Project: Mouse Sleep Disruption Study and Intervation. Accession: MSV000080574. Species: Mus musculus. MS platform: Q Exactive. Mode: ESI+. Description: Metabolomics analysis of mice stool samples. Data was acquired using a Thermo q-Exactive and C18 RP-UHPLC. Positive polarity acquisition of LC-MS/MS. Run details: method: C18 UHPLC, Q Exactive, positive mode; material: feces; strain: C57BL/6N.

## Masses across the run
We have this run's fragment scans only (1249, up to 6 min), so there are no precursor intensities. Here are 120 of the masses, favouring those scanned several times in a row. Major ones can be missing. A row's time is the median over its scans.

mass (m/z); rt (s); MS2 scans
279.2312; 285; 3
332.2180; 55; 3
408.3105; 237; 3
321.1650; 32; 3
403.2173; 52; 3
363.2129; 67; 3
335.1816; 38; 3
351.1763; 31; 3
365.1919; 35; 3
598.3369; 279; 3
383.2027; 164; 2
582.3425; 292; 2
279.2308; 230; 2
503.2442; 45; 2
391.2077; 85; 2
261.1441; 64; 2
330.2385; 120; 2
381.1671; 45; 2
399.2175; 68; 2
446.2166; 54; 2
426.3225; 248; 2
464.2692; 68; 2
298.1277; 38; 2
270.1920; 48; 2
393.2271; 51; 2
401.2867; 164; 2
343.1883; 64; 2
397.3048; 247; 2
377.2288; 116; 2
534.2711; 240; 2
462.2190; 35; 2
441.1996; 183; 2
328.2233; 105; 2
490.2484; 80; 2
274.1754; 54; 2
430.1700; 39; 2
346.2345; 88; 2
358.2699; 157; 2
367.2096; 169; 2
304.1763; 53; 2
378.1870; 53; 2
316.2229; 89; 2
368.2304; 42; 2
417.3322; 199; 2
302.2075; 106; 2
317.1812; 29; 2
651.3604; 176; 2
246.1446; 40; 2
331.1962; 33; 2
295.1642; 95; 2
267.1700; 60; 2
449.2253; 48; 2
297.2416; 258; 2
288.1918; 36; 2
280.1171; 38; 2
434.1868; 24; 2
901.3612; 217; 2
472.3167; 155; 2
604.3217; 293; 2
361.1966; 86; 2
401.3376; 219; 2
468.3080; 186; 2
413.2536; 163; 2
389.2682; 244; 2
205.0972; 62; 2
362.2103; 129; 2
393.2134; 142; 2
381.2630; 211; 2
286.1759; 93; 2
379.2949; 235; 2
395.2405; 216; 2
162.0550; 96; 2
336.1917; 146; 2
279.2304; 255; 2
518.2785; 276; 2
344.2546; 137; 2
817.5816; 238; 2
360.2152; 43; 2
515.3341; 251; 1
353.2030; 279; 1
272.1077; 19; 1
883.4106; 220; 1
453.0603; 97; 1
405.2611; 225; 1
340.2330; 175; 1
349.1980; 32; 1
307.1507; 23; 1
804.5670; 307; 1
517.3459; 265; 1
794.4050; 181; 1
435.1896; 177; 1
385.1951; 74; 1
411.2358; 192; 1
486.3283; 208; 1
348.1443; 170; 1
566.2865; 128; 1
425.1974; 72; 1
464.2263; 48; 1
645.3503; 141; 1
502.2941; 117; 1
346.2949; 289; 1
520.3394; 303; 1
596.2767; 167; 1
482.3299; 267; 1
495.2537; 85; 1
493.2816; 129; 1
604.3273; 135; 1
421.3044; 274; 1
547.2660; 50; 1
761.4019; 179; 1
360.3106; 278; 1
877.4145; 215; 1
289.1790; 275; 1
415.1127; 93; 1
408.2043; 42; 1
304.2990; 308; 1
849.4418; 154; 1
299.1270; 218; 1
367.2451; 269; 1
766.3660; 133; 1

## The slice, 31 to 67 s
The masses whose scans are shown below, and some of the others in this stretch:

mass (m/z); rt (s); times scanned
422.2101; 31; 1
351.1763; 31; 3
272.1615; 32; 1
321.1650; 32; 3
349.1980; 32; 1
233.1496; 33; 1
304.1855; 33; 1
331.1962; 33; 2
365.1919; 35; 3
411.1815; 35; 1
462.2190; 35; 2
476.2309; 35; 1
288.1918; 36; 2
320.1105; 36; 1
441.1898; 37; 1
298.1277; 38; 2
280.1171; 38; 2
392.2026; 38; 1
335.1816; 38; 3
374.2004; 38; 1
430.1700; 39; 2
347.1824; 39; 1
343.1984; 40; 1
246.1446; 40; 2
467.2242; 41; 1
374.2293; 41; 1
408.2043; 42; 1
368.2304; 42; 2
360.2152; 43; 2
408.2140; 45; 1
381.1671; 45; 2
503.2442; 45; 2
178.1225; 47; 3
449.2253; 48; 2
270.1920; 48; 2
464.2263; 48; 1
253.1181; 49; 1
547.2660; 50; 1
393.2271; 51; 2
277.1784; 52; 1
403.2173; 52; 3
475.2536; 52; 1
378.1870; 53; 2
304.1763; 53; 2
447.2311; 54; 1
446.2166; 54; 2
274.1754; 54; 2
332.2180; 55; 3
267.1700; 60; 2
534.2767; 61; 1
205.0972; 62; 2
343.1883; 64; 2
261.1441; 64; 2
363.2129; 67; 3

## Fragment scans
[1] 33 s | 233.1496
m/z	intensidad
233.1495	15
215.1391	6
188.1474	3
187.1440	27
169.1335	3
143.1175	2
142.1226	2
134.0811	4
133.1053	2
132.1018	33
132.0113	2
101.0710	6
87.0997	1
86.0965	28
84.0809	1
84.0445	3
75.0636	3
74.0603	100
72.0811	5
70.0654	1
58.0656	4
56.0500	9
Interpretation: Mass differences fit CH2O2 to 187.1440. Likely formula C10H20N2O4 ([M+H]+, ion C10H21N2O4+). Class: Carboxylic acids and derivatives.

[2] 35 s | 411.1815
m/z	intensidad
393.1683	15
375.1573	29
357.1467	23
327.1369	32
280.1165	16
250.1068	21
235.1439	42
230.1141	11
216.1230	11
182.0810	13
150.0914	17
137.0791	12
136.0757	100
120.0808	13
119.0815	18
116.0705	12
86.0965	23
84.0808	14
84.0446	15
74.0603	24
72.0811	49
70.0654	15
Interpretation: Small ions: 119.0815 C4H11N2O2+, 86.0965 C5H12N+, 84.0446 C4H6NO+, 74.0603 C3H8NO+, 72.0811 C4H10N+. Possible markers: 86.0965 (leucine or isoleucine immonium), 84.0446 (glutamate or glutamine fragment).

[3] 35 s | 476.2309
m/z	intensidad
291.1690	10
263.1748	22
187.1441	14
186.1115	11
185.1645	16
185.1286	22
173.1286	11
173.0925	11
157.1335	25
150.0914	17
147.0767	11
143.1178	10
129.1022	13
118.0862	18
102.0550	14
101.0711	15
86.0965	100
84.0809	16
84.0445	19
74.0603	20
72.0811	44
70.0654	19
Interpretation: Small ions: 86.0965 C5H12N+, 84.0445 C4H6NO+, 74.0603 C3H8NO+, 72.0811 C4H10N+, 70.0654 C4H8N+. Possible markers: 86.0965 (leucine or isoleucine immonium), 84.0445 (glutamate or glutamine fragment), 70.0654 (proline immonium).

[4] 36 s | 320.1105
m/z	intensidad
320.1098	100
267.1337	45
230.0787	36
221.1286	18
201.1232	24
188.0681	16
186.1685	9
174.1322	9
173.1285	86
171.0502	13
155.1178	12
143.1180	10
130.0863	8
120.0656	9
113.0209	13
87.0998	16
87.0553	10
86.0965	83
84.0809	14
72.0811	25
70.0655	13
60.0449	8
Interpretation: Mass differences fit C5H8O4 to 188.0681. Likely formula C14H19NO6 ([M+Na]+, ion C14H19NNaO6+).

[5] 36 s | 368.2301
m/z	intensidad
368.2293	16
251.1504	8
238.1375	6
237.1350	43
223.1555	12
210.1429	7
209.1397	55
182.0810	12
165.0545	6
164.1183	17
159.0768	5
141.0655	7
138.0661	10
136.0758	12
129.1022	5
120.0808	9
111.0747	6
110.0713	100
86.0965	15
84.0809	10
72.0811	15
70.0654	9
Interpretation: Likely formula C17H29N5O4 ([M+H]+, ion C17H30N5O4+).
Ranked candidates for C17H29N5O4 [M+H]+: 0.17 CCC(C)C(NC(=O)C(NC(=O)C(N)Cc1cnc[nH]1)C(C)C)C(=O)O; 0.06 CC(C)CC(NC(=O)C(NC(=O)C(N)Cc1cnc[nH]1)C(C)C)C(=O)O; 0.77 other

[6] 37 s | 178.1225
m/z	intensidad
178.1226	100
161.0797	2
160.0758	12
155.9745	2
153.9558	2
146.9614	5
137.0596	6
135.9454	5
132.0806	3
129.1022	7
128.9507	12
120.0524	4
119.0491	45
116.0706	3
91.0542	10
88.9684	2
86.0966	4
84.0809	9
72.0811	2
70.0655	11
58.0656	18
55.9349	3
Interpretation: Mass differences fit C3H9N to 119.0491. Tentative composition C11H16NO+.

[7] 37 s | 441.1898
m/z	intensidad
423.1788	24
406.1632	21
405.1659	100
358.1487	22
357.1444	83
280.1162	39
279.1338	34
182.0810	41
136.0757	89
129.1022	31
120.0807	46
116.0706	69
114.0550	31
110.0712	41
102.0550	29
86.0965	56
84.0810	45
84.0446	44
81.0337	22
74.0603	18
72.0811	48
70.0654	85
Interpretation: Mass differences fit H2O to 423.1788. Tentative composition C20H29N2O9+.
Ranked candidates for C20H28N2O9 [M+H]+: 0.08 O=C(CNC(Cc1ccc(O)cc1)C(=O)N1CCCC1C(=O)O)C(O)C(O)C(O)CO (in silico); 0.05 NC(Cc1ccc(O)cc1)C(=O)N1CCCC1C(=O)OCC1OC(O)C(O)C(O)C1O; 0.03 O=C(O)C1CCCN1C(=O)C(Cc1ccc(O)cc1)NCC1(O)OC(CO)C(O)C1O (in silico); 0.84 other

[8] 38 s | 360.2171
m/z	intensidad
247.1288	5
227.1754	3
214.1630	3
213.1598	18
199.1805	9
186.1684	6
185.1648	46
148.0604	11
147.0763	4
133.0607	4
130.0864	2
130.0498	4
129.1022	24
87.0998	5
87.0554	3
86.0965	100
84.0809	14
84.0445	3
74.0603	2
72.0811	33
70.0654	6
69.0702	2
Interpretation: Small ions: 86.0965 C5H12N+, 84.0809 C5H10N+, 72.0811 C4H10N+, 70.0654 C4H8N+. Possible markers: 86.0965 (leucine or isoleucine immonium).

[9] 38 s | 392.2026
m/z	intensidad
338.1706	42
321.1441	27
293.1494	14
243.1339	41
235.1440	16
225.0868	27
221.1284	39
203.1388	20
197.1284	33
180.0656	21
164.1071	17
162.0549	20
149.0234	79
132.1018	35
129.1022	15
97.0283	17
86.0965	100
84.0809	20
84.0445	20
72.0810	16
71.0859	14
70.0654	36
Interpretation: Mass differences fit 3 H2O to 338.1706. Small ions: 86.0965 C5H12N+, 84.0809 C5H10N+, 84.0445 C4H6NO+, 72.0810 C4H10N+, 70.0654 C4H8N+. Possible markers: 86.0965 (leucine or isoleucine immonium), 84.0809 (lysine or pipecolate immonium), 84.0445 (glutamate or glutamine fragment).

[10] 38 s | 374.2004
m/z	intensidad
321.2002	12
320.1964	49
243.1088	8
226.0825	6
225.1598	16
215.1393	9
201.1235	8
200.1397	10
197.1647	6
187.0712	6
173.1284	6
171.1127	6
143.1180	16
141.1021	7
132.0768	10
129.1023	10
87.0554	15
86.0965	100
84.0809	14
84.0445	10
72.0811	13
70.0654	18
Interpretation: Small ions: 87.0554 C3H7N2O+, 86.0965 C5H12N+, 84.0809 C5H10N+, 72.0811 C4H10N+, 70.0654 C4H8N+. Possible markers: 86.0965 (leucine or isoleucine immonium), 70.0654 (proline immonium).

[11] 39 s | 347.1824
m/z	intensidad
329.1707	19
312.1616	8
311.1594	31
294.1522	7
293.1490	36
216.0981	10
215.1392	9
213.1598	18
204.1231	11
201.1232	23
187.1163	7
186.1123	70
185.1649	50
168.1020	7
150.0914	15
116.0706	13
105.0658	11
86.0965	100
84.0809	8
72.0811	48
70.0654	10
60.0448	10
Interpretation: Tentative composition C15H27N2O7+. A better scan would help confirm this.

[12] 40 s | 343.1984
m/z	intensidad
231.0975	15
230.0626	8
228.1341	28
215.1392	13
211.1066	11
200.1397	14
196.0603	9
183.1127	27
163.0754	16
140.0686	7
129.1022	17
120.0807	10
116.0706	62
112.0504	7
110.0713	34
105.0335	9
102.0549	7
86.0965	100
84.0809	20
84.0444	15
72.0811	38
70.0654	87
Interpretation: [M+H]+ of C15H26N4O5; a weak lead is Leu-Asn-Pro, CC(C)CC(N)C(=O)NC(CC(N)=O)C(=O)N1CCCC1C(=O)O or something close to it.
Ranked candidates for C15H26N4O5 [M+H]+: 0.38 Leu-Asn-Pro, CC(C)CC(N)C(=O)NC(CC(N)=O)C(=O)N1CCCC1C(=O)O; 0.07 Ile-Asn-Pro, CCC(C)C(N)C(=O)NC(CC(N)=O)C(=O)N1CCCC1C(=O)O; 0.55 other

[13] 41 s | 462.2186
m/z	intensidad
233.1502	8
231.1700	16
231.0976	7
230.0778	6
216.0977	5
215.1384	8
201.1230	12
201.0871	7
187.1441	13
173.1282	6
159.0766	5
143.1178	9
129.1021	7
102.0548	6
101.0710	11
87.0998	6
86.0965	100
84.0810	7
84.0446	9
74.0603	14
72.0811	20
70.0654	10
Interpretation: Tentative composition C18H32N5O9+. A better scan would help confirm this.

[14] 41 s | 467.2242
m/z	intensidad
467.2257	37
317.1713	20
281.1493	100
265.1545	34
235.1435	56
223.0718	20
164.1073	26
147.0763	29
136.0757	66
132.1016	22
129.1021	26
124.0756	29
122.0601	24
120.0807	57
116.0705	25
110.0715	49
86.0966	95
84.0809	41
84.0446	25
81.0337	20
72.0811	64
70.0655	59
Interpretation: Small ions: 147.0763 C5H11N2O3+, 86.0966 C5H12N+, 84.0809 C5H10N+, 72.0811 C4H10N+, 70.0655 C4H8N+. Possible markers: 86.0966 (leucine or isoleucine immonium), 84.0809 (lysine or pipecolate immonium), 70.0655 (proline immonium).

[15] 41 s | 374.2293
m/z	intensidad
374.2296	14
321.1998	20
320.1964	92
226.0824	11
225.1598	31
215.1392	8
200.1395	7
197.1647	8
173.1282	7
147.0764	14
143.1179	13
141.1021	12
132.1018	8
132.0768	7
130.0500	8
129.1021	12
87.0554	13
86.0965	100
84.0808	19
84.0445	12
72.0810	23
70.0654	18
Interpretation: Mass differences fit 3 H2O to 320.1964. Tentative composition C17H32N3O6+. A better scan would help confirm this.
Ranked candidates for C17H31N3O6 [M+H]+: 0.07 Ile-Ile-Glu, CCC(C)C(N)C(=O)NC(C(=O)NC(CCC(=O)O)C(=O)O)C(C)CC; 0.05 Leu-Leu-Glu, CC(C)CC(N)C(=O)NC(CC(C)C)C(=O)NC(CCC(=O)O)C(=O)O; 0.03 Ile-Leu-Glu, CCC(C)C(N)C(=O)NC(CC(C)C)C(=O)NC(CCC(=O)O)C(=O)O; 0.85 other

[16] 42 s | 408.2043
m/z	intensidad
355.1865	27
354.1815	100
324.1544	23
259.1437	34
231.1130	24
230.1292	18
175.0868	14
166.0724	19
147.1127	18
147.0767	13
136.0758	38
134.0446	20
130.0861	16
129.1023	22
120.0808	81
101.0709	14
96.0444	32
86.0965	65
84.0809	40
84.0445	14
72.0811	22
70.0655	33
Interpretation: Small ions: 147.1127 C6H15N2O2+, 86.0965 C5H12N+, 84.0809 C5H10N+, 72.0811 C4H10N+, 70.0655 C4H8N+. Possible markers: 86.0965 (leucine or isoleucine immonium), 84.0809 (lysine or pipecolate immonium), 70.0655 (proline immonium).

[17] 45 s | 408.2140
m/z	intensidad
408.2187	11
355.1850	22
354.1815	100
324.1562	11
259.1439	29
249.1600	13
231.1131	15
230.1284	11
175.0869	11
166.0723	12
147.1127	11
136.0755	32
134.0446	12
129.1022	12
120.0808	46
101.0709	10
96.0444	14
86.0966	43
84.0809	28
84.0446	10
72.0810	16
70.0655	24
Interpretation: Mass differences fit 3 H2O to 354.1815. Small ions: 147.1127 C6H15N2O2+, 86.0966 C5H12N+, 84.0809 C5H10N+, 72.0810 C4H10N+, 70.0655 C4H8N+. Possible markers: 86.0966 (leucine or isoleucine immonium), 84.0809 (lysine or pipecolate immonium), 70.0655 (proline immonium).

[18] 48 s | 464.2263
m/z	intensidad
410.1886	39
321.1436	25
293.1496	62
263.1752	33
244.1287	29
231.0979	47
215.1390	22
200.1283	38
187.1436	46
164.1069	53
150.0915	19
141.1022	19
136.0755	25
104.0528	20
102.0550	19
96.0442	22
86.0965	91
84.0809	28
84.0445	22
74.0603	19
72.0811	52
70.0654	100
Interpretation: Small ions: 86.0965 C5H12N+, 84.0809 C5H10N+, 84.0445 C4H6NO+, 72.0811 C4H10N+, 70.0654 C4H8N+. Possible markers: 86.0965 (leucine or isoleucine immonium), 84.0809 (lysine or pipecolate immonium), 84.0445 (glutamate or glutamine fragment).

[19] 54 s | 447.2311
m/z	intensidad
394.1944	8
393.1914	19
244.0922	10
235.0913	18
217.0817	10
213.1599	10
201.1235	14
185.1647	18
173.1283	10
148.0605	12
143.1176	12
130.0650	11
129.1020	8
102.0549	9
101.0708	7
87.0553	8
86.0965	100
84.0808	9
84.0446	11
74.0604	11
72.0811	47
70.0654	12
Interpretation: Small ions: 86.0965 C5H12N+, 84.0446 C4H6NO+, 74.0604 C3H8NO+, 72.0811 C4H10N+, 70.0654 C4H8N+. Possible markers: 86.0965 (leucine or isoleucine immonium).

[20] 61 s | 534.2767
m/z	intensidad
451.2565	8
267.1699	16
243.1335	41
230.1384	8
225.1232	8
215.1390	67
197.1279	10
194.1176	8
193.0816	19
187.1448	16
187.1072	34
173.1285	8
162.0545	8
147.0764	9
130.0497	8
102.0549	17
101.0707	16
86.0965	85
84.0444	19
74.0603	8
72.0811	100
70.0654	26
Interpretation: Small ions: 102.0549 C4H8NO2+, 86.0965 C5H12N+, 84.0444 C4H6NO+, 72.0811 C4H10N+, 70.0654 C4H8N+. Possible markers: 86.0965 (leucine or isoleucine immonium), 84.0444 (glutamate or glutamine fragment), 70.0654 (proline immonium).

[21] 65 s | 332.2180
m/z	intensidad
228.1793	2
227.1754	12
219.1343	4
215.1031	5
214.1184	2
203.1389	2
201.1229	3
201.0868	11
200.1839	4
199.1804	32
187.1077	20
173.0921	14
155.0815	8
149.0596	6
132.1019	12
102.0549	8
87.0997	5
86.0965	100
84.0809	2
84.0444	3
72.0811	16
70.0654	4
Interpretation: [M+H]+ of C15H29N3O5; a weak lead is Leu-Ile-Ser, CCC(C)C(NC(=O)C(N)CC(C)C)C(=O)NC(CO)C(=O)O or something close to it.

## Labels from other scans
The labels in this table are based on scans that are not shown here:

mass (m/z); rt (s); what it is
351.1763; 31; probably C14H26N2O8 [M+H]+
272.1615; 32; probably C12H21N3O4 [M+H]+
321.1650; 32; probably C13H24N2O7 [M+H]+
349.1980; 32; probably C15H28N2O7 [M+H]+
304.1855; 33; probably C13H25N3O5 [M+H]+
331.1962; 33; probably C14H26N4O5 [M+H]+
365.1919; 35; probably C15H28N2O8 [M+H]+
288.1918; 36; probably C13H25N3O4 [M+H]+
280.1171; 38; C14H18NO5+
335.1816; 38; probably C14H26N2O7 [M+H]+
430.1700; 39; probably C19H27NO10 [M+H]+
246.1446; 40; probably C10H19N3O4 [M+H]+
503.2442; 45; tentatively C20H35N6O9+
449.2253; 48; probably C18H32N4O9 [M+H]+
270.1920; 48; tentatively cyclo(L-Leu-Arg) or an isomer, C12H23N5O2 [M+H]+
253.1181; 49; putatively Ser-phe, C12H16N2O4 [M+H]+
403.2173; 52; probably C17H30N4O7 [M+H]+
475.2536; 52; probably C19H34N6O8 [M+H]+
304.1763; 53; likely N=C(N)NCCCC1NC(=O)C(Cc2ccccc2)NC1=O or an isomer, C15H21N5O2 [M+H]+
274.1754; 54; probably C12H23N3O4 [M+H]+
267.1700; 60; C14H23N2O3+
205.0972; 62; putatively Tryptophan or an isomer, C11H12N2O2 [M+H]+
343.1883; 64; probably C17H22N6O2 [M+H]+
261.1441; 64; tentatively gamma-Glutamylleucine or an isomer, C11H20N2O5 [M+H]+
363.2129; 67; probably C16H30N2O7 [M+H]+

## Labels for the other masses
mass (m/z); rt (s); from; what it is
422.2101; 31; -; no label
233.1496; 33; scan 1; probably C10H20N2O4 [M+H]+
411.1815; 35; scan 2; no label
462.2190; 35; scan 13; tentatively C18H32N5O9+
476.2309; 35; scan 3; no label
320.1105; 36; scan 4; probably C14H19NO6 [M+Na]+
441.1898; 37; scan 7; tentatively C20H29N2O9+
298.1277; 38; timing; probably [M+H]+ of the molecule that gives 320.1105 (C14H19NO6)
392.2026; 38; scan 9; no label
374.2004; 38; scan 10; no label
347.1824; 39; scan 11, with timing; probably [M+H-H2O]+ of the molecule that gives 365.1919 (C15H28N2O8)
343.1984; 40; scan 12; tentatively Leu-Asn-Pro or an isomer, C15H26N4O5 [M+H]+
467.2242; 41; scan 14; no label
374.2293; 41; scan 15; tentatively C17H32N3O6+
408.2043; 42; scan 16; no label
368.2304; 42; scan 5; probably C17H29N5O4 [M+H]+
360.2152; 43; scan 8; no label
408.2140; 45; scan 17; no label
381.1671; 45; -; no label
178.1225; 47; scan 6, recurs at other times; tentatively C11H16NO+ (perhaps background, or a peak's tail)
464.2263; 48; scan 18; no label
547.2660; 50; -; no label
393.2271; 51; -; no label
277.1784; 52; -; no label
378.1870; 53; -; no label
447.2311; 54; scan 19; no label
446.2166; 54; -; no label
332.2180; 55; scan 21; tentatively Leu-Ile-Ser or an isomer, C15H29N3O5 [M+H]+
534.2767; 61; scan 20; no label

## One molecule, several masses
- At 35 s, 2 masses probably come from one molecule, C15H28N2O8: 365.1919 [M+H]+ and 347.1824 [M+H-H2O]+.
- At 36 s, 2 masses probably come from one molecule, C14H19NO6: 320.1105 [M+Na]+ and 298.1277 [M+H]+.